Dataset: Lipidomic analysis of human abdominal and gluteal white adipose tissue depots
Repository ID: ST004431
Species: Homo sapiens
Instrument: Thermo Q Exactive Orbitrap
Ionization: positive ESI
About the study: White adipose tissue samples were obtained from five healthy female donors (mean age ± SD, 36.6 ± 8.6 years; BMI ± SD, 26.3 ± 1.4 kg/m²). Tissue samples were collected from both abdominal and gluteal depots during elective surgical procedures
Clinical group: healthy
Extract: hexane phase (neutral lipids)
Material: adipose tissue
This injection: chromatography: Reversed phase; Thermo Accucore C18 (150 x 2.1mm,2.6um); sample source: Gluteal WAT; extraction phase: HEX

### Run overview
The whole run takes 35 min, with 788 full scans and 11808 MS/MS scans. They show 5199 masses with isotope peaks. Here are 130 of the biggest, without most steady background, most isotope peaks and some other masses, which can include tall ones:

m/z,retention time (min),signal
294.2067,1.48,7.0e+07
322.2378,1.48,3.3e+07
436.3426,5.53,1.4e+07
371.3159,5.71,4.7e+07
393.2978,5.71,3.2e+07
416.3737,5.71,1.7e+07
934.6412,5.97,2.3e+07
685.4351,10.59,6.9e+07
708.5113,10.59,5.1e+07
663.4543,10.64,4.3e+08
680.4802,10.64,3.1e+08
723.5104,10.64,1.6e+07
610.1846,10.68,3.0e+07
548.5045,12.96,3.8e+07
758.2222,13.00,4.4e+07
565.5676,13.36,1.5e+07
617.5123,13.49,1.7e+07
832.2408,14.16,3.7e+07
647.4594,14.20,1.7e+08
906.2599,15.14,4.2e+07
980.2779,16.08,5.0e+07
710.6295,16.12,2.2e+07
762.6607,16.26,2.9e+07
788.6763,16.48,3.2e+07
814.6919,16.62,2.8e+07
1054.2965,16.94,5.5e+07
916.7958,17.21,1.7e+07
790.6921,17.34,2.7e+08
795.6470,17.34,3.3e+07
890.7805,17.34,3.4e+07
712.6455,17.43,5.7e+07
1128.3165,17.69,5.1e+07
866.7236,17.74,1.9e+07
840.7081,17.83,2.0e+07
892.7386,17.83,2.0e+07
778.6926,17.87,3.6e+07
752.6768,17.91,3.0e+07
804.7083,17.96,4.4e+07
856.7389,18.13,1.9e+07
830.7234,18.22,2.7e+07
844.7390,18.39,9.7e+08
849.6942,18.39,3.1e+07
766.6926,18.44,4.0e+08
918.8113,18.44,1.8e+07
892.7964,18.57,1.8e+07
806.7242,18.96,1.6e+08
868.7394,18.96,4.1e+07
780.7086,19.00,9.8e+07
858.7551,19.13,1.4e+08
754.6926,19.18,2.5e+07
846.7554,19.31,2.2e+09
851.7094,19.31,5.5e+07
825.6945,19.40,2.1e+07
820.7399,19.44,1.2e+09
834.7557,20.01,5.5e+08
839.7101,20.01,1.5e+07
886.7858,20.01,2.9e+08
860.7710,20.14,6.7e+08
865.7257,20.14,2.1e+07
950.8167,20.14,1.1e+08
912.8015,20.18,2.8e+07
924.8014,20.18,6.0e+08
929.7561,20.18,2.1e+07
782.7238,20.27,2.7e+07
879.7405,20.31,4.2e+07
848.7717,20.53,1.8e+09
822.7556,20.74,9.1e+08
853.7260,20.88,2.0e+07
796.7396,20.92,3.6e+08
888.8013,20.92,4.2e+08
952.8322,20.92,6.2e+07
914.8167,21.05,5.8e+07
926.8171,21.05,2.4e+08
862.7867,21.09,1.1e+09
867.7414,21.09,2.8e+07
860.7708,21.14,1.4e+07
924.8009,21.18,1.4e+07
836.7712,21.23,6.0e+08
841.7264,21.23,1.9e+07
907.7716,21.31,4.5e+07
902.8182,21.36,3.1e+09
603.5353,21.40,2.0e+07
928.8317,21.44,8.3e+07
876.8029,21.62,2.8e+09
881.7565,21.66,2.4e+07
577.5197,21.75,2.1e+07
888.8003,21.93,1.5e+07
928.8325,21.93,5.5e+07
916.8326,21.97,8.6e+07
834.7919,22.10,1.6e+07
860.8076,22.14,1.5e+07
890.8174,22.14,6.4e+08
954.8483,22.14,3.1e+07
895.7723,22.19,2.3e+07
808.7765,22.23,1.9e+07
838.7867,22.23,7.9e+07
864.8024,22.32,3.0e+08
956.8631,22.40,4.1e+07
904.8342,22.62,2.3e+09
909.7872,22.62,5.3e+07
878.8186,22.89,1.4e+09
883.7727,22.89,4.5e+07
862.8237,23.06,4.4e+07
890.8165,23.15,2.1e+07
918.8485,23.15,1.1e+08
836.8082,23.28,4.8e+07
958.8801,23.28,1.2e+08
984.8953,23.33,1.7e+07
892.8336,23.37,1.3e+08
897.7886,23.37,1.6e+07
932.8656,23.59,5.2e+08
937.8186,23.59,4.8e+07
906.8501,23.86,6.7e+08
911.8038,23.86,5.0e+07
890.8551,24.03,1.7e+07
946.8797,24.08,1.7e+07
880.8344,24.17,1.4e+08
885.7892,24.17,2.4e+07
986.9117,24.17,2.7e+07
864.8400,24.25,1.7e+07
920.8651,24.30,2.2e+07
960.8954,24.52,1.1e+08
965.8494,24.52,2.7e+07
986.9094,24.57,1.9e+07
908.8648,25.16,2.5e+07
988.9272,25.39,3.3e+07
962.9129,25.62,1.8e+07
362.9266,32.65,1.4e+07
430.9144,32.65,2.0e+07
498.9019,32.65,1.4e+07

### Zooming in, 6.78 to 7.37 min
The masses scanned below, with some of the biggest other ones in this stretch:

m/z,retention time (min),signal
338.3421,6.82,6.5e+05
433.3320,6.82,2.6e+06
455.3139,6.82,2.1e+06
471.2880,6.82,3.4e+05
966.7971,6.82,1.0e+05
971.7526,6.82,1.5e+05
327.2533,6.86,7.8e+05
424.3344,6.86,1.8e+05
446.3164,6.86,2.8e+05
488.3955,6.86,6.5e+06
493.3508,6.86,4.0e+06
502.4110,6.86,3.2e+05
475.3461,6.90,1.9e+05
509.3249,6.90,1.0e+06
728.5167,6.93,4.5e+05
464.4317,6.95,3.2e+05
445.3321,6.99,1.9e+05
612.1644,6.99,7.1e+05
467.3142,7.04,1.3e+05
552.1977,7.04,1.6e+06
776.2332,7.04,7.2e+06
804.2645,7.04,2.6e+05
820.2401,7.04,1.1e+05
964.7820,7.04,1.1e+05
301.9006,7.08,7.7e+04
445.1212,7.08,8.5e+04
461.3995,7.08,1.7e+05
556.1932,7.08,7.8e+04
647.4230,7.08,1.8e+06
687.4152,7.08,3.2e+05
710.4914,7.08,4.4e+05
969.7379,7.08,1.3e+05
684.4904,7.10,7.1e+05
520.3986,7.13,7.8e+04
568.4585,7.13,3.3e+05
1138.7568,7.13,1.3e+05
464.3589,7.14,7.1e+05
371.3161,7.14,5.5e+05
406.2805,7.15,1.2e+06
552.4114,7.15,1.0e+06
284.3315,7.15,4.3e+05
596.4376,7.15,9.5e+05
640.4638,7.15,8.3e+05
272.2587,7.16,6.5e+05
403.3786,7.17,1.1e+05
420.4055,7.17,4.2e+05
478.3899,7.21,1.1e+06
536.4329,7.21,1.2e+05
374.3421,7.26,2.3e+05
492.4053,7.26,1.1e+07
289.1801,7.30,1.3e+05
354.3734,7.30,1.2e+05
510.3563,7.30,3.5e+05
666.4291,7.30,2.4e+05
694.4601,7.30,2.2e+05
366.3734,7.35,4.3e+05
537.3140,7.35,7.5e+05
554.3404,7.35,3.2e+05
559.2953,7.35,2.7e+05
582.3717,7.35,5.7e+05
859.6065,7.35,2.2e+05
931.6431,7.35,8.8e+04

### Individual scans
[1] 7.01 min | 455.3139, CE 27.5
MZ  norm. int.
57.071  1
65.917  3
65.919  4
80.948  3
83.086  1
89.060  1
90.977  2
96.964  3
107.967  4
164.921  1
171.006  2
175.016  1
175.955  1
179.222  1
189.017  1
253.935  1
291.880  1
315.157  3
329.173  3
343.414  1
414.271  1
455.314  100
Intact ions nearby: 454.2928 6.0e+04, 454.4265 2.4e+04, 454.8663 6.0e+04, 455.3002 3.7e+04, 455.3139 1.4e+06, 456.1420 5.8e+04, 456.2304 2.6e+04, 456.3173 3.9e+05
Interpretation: Tentative composition C27H44NaO4+. This scan alone may not settle the call.

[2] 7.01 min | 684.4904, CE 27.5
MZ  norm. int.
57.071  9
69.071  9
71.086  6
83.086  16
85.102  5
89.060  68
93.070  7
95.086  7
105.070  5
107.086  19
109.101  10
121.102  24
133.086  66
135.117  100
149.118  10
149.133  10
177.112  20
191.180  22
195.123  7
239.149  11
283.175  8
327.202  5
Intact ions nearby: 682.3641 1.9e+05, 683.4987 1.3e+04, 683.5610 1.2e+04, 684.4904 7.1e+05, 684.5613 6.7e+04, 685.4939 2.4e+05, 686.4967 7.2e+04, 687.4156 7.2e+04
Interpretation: Assigned product ions: 191.180 C14H23+, 177.112 C8H17O4+, 133.086 C6H13O3+, 89.060 C4H9O2+. Ion C34H70NO12+, likely [M+NH4]+ of C34H66O12; structure open. (p = 0.70).
Ranked candidates for C34H66O12 [M+NH4]+:
- CC(C)CC(C)(C#CC(C)(CC(C)C)OCCOCCOCCOCCOCCO)OCCOCCOCCOCCOCCO 35%
- not listed 65%

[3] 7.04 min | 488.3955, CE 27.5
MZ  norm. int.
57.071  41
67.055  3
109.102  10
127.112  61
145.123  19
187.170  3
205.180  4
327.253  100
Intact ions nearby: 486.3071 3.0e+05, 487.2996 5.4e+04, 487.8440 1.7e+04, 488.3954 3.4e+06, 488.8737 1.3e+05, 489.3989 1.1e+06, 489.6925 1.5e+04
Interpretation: Tentative composition C27H54NO6+.

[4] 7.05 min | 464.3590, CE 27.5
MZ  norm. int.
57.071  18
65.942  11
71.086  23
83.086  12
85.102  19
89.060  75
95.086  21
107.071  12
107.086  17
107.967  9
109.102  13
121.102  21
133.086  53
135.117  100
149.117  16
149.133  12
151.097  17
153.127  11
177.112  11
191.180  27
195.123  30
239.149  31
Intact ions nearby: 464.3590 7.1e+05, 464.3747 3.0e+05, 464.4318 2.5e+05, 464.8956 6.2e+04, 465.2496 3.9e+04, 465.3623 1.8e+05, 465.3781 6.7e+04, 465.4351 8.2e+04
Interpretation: Tentative composition C24H50NO7+. The call may need more than this one scan. (p = 0.81).
Ranked candidates for C24H46O7 [M+NH4]+:
- Tetraethylene glycol di(2-ethylhexanoate), CCCCC(CC)C(=O)OCCOCCOCCOCCOC(=O)C(CC)CCCC 48%
- 2-[2-[2-(2-octanoyloxyethoxy)ethoxy]ethoxy]ethyl octanoate, CCCCCCCC(=O)OCCOCCOCCOCCOC(=O)CCCCCCC 3%
- not listed 49%

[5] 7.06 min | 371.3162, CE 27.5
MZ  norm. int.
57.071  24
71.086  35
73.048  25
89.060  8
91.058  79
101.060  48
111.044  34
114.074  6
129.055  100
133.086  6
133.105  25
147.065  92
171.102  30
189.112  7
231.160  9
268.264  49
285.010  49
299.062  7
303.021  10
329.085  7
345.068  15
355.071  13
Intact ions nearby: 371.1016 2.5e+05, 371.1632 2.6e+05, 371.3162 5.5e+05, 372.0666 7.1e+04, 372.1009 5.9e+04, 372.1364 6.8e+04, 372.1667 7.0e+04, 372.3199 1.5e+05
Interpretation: Assigned product ions: 171.102 C9H15O3+, 147.065 C6H11O4+, 129.055 C6H9O3+, 111.044 C6H7O2+, 101.060 C5H9O2+, 71.086 C5H11+. Tentatively Di(2-ethylhexyl) adipate, CCCCC(CC)COC(=O)CCCCC(=O)OCC(CC)CCCC (C22H42O4, [M+H]+). (p = 0.67) Class: Fatty Acyls. The spectrum may be mixed.
Ranked candidates for C22H42O4 [M+H]+:
- Di(2-ethylhexyl) adipate, CCCCC(CC)COC(=O)CCCCC(=O)OCC(CC)CCCC 67%
- Dioctyl adipate, CCCCCCCCOC(=O)CCCCC(=O)OCCCCCCCC 8%
- not listed 25%

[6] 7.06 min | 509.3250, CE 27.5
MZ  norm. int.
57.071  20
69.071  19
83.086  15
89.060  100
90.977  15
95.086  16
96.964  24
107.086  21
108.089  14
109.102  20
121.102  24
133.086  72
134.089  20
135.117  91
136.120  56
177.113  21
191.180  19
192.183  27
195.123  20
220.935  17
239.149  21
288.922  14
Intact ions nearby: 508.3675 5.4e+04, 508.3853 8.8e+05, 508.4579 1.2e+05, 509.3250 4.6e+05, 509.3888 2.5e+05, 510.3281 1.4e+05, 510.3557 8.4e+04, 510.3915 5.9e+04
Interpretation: Appears at about the same time as scan 3, and together they fit one molecule, C27H50O6, as [M+NH4]+ there and [M+K]+ here. So this ion is probably C27H50KO6+.

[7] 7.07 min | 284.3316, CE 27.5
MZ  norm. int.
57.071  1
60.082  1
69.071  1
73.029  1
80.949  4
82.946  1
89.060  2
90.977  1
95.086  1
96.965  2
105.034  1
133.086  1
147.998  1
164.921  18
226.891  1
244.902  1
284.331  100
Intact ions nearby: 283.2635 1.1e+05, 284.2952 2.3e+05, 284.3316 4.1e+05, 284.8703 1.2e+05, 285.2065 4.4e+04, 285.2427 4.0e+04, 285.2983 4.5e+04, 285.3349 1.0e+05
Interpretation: Tentative composition C19H42N+. The call may need more than this one scan.

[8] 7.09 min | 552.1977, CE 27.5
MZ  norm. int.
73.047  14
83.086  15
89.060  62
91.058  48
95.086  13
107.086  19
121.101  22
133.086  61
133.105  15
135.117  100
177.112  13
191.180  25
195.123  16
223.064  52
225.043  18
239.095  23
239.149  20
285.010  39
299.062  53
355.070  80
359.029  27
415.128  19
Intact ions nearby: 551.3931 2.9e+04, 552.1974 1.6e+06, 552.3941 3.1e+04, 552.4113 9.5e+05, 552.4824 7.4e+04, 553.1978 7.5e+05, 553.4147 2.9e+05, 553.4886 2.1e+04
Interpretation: Fragments with one fitting formula: 133.086 C6H13O3+, 107.086 C8H11+, 95.086 C7H11+, 89.060 C4H9O2+, 83.086 C6H11+. Commonly read as 133.086 (polyethylene glycol unit), 89.060 (polyethylene glycol unit), though other structures fit. No formula scored well. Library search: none.

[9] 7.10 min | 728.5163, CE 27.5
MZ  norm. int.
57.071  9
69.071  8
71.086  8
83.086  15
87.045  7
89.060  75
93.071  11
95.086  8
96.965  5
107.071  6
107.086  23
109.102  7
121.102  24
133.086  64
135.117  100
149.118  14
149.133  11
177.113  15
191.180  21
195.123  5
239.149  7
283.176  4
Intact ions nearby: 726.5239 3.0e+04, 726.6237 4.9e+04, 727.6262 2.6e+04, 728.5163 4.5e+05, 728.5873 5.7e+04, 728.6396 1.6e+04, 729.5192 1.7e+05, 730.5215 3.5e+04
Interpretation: Tentative composition C36H74NO13+. The call may need more than this one scan. (p = 0.81).
Ranked candidates for C36H70O13 [M+NH4]+:
- CCCCCCCCCC(=O)OCCOCCOCCOCCOCCOCCOCCOCCOCCOCCOC(=O)CCCCC 12%
- CCCCC(CC)C(=O)OCCOCCOCCOCCOCCOCCOCCOCCOCCOCCOC(=O)C(CC)CCCC 8%
- CCCCCCCC(=O)OCCOCCOCCOCCOCCOCCOCCOCCOCCOCCOC(=O)C(CC)CCCC 4%
- not listed 76%

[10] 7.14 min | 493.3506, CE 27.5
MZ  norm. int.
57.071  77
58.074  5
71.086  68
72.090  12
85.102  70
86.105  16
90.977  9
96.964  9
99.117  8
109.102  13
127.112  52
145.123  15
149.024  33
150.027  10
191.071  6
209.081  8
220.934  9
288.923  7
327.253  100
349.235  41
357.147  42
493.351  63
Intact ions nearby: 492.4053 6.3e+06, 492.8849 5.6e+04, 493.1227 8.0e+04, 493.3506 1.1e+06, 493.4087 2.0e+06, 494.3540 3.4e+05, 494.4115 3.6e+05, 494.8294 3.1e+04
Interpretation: Appears at about the same time as scan 3, and the two masses fit one molecule, C27H50O6, as [M+NH4]+ there and [M+Na]+ here. The ion is then C27H50NaO6+.

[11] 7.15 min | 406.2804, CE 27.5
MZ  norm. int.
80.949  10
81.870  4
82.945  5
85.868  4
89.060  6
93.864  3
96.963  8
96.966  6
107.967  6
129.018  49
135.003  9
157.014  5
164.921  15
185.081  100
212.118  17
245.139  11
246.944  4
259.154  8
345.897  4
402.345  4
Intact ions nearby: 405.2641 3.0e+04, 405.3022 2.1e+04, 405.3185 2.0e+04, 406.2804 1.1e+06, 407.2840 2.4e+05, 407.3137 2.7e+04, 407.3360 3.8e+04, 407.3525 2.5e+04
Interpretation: Ion C20H40NO7+, likely [M+NH4]+ of C20H36O7; structure open. This scan alone may not settle the call. (p = 0.89).
Ranked candidates for C20H36O7 [M+NH4]+:
- CCCCCCOC(=O)C(O)(CC(=O)OCCCC)CC(=O)OCCCC 16%
- CCCCCCOC(=O)CC(O)(CC(=O)OCCCC)C(=O)OCCCC (in silico) 9%
- not listed 75%

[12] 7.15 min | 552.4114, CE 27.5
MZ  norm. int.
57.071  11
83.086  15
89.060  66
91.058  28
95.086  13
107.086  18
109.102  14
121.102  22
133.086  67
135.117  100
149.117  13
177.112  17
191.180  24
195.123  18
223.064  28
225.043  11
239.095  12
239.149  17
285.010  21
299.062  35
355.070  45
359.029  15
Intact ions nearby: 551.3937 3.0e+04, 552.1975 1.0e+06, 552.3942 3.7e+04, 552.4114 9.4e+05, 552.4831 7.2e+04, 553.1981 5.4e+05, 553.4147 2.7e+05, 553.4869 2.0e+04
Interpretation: Tentative composition C28H58NO9+. The call may need more than this one scan. (p = 0.80) The spectrum may be mixed.
Ranked candidates for C28H54O9 [M+NH4]+:
- CCCCCCCCCCCCCOCCOCCOCCOCCOCCOC(=O)CCC(=O)OC (in silico) 10%
- not listed 90%

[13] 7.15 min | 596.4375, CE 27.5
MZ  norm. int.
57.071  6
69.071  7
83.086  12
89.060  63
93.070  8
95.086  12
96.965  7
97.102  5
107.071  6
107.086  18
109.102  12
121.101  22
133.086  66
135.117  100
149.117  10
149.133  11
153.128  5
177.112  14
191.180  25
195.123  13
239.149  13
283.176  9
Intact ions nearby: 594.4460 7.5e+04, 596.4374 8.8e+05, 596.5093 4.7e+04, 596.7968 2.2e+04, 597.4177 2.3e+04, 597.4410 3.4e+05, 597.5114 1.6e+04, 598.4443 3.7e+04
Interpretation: Tentative composition C30H62NO10+. (p = 0.52)

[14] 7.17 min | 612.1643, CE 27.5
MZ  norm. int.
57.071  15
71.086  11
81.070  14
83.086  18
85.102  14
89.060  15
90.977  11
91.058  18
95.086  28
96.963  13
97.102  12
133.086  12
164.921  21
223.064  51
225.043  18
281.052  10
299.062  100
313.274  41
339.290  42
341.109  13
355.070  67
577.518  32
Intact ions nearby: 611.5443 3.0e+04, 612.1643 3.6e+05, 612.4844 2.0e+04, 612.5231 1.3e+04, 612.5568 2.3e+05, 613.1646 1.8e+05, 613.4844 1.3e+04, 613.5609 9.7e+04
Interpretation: Fragments with one fitting formula: 95.086 C7H11+, 89.060 C4H9O2+, 85.102 C6H13+, 83.086 C6H11+, 57.071 C4H9+. No formula scored well. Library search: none.

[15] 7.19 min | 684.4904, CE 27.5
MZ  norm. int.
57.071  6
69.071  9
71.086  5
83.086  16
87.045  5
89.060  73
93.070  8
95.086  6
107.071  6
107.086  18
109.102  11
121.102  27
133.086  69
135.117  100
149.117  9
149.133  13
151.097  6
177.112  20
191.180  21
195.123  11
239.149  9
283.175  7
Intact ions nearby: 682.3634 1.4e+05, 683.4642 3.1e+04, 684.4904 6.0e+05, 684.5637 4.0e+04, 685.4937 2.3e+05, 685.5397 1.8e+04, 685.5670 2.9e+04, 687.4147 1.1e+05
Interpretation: Ion C34H70NO12+, likely [M+NH4]+ of C34H66O12; structure open. (p = 0.70).
Ranked candidates for C34H66O12 [M+NH4]+:
- CC(C)CC(C)(C#CC(C)(CC(C)C)OCCOCCOCCOCCOCCO)OCCOCCOCCOCCOCCO 35%
- not listed 65%

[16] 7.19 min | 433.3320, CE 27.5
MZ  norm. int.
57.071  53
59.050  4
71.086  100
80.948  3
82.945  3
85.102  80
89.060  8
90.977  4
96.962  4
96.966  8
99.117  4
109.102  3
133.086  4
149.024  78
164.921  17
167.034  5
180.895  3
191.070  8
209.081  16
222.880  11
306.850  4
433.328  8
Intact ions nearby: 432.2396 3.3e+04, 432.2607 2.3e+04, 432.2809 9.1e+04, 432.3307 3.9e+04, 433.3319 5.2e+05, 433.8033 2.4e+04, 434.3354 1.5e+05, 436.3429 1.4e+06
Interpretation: Elutes with scan 1, and the two masses fit one molecule, C27H44O4, as [M+Na]+ there and [M+H]+ here. That would make the ion C27H45O4+.
Ranked candidates for C27H44O4 [M+H]+:
- CC(C)CCCCCCCOC(=O)c1ccccc1C(=O)OCCCCCCC(C)C 14%
- 2-O-decyl 1-O-nonyl benzene-1,2-dicarboxylate, CCCCCCCCCCOC(=O)c1ccccc1C(=O)OCCCCCCCCC 9%
- not listed 77%

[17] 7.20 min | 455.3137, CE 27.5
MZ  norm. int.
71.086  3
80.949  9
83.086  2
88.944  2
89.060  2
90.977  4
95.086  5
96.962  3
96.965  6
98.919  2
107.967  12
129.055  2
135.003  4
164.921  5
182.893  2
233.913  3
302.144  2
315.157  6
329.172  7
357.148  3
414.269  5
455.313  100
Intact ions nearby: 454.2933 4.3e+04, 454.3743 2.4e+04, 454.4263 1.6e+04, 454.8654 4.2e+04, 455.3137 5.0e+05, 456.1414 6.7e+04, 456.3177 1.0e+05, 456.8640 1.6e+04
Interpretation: Comes out with scan 16, and together they fit one molecule, C27H44O4, as [M+H]+ there and [M+Na]+ here. So this ion is probably C27H44NaO4+.

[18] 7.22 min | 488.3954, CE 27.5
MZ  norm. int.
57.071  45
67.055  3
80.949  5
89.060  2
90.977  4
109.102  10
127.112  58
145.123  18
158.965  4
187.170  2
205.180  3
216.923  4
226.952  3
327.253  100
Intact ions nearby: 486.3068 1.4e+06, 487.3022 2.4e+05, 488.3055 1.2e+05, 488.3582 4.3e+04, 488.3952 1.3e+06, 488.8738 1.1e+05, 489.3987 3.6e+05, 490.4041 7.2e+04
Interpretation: Comes out with scan 10, and together they fit one molecule, C27H50O6, as [M+Na]+ there and [M+NH4]+ here. That would make the ion C27H54NO6+.

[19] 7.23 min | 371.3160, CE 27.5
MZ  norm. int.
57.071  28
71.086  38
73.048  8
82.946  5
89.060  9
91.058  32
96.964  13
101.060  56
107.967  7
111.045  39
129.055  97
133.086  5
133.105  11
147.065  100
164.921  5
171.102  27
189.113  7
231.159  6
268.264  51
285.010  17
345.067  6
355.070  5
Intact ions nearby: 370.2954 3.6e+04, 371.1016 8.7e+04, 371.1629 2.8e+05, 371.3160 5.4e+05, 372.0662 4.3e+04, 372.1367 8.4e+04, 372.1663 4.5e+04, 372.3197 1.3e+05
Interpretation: Fragments: 147.065 C6H11O4+, 129.055 C6H9O3+, 101.060 C5H9O2+. Tentatively Di(2-ethylhexyl) adipate, CCCCC(CC)COC(=O)CCCCC(=O)OCC(CC)CCCC (C22H42O4, [M+H]+). (p = 0.68). Class: Fatty Acyls.
Ranked candidates for C22H42O4 [M+H]+:
- Di(2-ethylhexyl) adipate, CCCCC(CC)COC(=O)CCCCC(=O)OCC(CC)CCCC 68%
- Dioctyl adipate, CCCCCCCCOC(=O)CCCCC(=O)OCCCCCCCC 8%
- not listed 24%

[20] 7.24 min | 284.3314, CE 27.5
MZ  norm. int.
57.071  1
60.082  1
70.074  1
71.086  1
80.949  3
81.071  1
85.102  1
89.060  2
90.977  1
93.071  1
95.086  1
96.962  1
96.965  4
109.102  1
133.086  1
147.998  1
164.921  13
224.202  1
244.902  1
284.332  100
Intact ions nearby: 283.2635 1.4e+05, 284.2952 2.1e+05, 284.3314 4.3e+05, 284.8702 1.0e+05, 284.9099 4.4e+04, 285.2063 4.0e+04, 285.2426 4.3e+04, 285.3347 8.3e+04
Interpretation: Tentative composition C19H42N+. The call may need more than this one scan.

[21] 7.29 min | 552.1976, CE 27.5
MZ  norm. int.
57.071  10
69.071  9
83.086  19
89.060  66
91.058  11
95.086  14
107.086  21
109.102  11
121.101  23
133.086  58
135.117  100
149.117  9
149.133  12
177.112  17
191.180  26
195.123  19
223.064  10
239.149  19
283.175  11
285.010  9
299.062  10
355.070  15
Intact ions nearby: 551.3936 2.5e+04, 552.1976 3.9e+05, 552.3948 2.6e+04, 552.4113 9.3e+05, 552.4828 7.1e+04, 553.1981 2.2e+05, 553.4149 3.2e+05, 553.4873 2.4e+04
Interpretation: Fragments with one fitting formula: 133.086 C6H13O3+, 107.086 C8H11+, 95.086 C7H11+, 89.060 C4H9O2+, 83.086 C6H11+. Commonly read as 133.086 (polyethylene glycol unit), 89.060 (polyethylene glycol unit), though other structures fit. Ranked ion formulas (unconfirmed): C28H30N3O9+, score 0.11. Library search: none. The spectrum may be mixed.

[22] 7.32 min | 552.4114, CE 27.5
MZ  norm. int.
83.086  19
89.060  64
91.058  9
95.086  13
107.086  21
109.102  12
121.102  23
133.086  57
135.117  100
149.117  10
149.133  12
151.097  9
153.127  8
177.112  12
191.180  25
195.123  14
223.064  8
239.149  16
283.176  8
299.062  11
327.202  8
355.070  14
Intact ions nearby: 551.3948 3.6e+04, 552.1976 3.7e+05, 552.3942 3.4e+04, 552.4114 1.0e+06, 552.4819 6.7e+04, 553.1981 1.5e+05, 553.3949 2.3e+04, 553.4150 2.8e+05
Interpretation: Tentative composition C28H58NO9+. (p = 0.64)

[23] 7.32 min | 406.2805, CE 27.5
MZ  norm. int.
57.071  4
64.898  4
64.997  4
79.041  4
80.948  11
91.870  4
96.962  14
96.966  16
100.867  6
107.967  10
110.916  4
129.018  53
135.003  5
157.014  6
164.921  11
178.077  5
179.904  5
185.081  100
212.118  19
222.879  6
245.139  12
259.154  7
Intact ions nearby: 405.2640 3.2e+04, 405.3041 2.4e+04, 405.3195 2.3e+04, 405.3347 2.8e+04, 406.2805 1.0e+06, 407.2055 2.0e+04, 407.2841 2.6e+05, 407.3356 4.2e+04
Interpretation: Ion C20H40NO7+, likely [M+NH4]+ of C20H36O7; structure open. This scan alone may not settle the call. (p = 0.89).
Ranked candidates for C20H36O7 [M+NH4]+:
- CCCCCCOC(=O)C(O)(CC(=O)OCCCC)CC(=O)OCCCC 16%
- CCCCCCOC(=O)CC(O)(CC(=O)OCCCC)C(=O)OCCCC (in silico) 9%
- not listed 75%

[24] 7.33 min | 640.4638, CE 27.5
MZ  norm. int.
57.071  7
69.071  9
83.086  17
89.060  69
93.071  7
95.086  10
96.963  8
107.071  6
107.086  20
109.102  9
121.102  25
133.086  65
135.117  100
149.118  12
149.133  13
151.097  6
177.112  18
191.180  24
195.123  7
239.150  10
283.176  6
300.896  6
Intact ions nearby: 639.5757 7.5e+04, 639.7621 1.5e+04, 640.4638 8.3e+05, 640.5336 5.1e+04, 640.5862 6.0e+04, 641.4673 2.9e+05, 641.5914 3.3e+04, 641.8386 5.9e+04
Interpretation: Tentative composition C32H66NO11+. The call may need more than this one scan. (p = 0.79)

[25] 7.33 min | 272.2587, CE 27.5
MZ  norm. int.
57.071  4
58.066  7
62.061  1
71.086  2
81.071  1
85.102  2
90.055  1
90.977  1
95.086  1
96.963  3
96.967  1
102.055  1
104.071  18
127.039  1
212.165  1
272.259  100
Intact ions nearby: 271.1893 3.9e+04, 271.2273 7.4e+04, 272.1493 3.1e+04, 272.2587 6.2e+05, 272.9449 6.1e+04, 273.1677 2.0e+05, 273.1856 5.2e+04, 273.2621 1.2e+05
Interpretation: Fragment formulas: 104.071 C4H10NO2+, 58.066 C3H8N+. [M+H]+ of C16H33NO2; a weak lead is 2-(Dodecyldimethylammonio)acetate, CCCCCCCCCCCC[N+](C)(C)CC(=O)[O-] or something close to it. (p = 0.69) Class: Carboxylic acids and derivatives.

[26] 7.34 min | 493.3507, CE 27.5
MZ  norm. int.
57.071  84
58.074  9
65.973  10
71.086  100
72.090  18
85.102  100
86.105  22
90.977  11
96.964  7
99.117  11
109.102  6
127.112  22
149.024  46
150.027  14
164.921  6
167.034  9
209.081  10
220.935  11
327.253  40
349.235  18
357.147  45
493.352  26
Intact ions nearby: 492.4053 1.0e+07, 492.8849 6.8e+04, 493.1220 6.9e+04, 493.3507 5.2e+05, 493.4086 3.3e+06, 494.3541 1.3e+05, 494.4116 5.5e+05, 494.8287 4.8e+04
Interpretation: This mass peaks at the same time as that of scan 3, and together they fit one molecule, C27H50O6, as [M+NH4]+ there and [M+Na]+ here. That would make the ion C27H50NaO6+.

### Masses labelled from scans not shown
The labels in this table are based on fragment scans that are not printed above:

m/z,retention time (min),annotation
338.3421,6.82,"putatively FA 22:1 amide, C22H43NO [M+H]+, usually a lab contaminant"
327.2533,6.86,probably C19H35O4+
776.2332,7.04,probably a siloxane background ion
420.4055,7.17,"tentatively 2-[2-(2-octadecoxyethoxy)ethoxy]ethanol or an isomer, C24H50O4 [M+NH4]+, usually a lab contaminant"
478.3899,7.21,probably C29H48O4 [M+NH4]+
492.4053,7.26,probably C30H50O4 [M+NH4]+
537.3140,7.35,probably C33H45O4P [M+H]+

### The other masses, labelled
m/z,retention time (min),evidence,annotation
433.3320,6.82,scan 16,probably C27H44O4 [M+H]+
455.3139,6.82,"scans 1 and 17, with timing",probably [M+Na]+ of the molecule that gives 433.3320 (C27H44O4)
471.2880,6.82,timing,probably [M+K]+ of the molecule that gives 433.3320 (C27H44O4)
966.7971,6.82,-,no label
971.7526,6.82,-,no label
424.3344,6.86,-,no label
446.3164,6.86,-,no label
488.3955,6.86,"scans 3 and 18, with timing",probably [M+NH4]+ of the molecule that gives 493.3508 (C27H50O6)
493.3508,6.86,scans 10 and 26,probably C27H50O6 [M+Na]+ (the spectrum may be mixed)
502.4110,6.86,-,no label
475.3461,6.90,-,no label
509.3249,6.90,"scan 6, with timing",probably [M+K]+ of the molecule that gives 493.3508 (C27H50O6)
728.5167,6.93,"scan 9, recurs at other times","tentatively C36H74NO13+ (perhaps background, or a peak's tail)"
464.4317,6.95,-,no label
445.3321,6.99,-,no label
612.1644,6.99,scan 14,no label
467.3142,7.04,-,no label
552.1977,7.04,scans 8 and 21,no label
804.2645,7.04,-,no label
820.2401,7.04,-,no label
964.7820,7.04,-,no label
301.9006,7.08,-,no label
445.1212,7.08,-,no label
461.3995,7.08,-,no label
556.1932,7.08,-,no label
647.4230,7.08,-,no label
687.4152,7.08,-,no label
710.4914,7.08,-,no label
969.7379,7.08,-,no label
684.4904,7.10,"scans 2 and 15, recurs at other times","probably C34H66O12 [M+NH4]+ (perhaps background, or a peak's tail)"
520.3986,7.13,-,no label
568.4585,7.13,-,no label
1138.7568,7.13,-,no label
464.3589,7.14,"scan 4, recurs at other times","tentatively C24H50NO7+ (perhaps background, or a peak's tail)"
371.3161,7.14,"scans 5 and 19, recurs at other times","tentatively Di(2-ethylhexyl) adipate, C22H42O4 [M+H]+ (the spectrum may be mixed), usually a lab contaminant (perhaps background, or a peak's tail)"
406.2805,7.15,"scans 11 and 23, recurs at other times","probably C20H36O7 [M+NH4]+ (perhaps background, or a peak's tail)"
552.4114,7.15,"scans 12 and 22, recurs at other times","tentatively C28H58NO9+ (the spectrum may be mixed) (perhaps background, or a peak's tail)"
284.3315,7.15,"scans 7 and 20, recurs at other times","tentatively C19H42N+ (perhaps background, or a peak's tail)"
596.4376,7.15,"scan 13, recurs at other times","tentatively C30H62NO10+ (perhaps background, or a peak's tail)"
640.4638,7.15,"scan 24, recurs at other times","tentatively C32H66NO11+ (perhaps background, or a peak's tail)"
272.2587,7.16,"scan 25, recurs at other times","tentatively 2-(Dodecyldimethylammonio)acetate or an isomer, C16H33NO2 [M+H]+, usually a lab contaminant (perhaps background, or a peak's tail)"
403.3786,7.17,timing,"probably [M+H]+ of the molecule that gives 420.4055 (tentatively 2-[2-(2-octadecoxyethoxy)ethoxy]ethanol or an isomer), usually a lab contaminant"
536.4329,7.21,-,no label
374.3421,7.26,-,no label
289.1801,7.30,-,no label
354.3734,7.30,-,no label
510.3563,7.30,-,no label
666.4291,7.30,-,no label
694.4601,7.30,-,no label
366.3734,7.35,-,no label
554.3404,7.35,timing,probably [M+NH4]+ of the molecule that gives 537.3140 (C33H45O4P)
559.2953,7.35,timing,probably [M+Na]+ of the molecule that gives 537.3140 (C33H45O4P)
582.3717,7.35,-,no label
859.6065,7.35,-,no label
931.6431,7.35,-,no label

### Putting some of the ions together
- At 6.82 min, 3 masses probably come from one molecule, C27H44O4: 433.3320 [M+H]+, 455.3139 [M+Na]+ and 471.2880 [M+K]+.
- At 6.86 min, 3 masses probably come from one molecule, C27H50O6: 493.3508 [M+Na]+, 488.3955 [M+NH4]+ and 509.3249 [M+K]+.
- At 7.17 min, 2 masses probably come from one molecule, tentatively 2-[2-(2-octadecoxyethoxy)ethoxy]ethanol or an isomer (C24H50O4), usually a lab contaminant: 420.4055 [M+NH4]+ and 403.3786 [M+H]+.
- At 7.35 min, 3 masses probably come from one molecule, C33H45O4P: 537.3140 [M+H]+, 559.2953 [M+Na]+ and 554.3404 [M+NH4]+.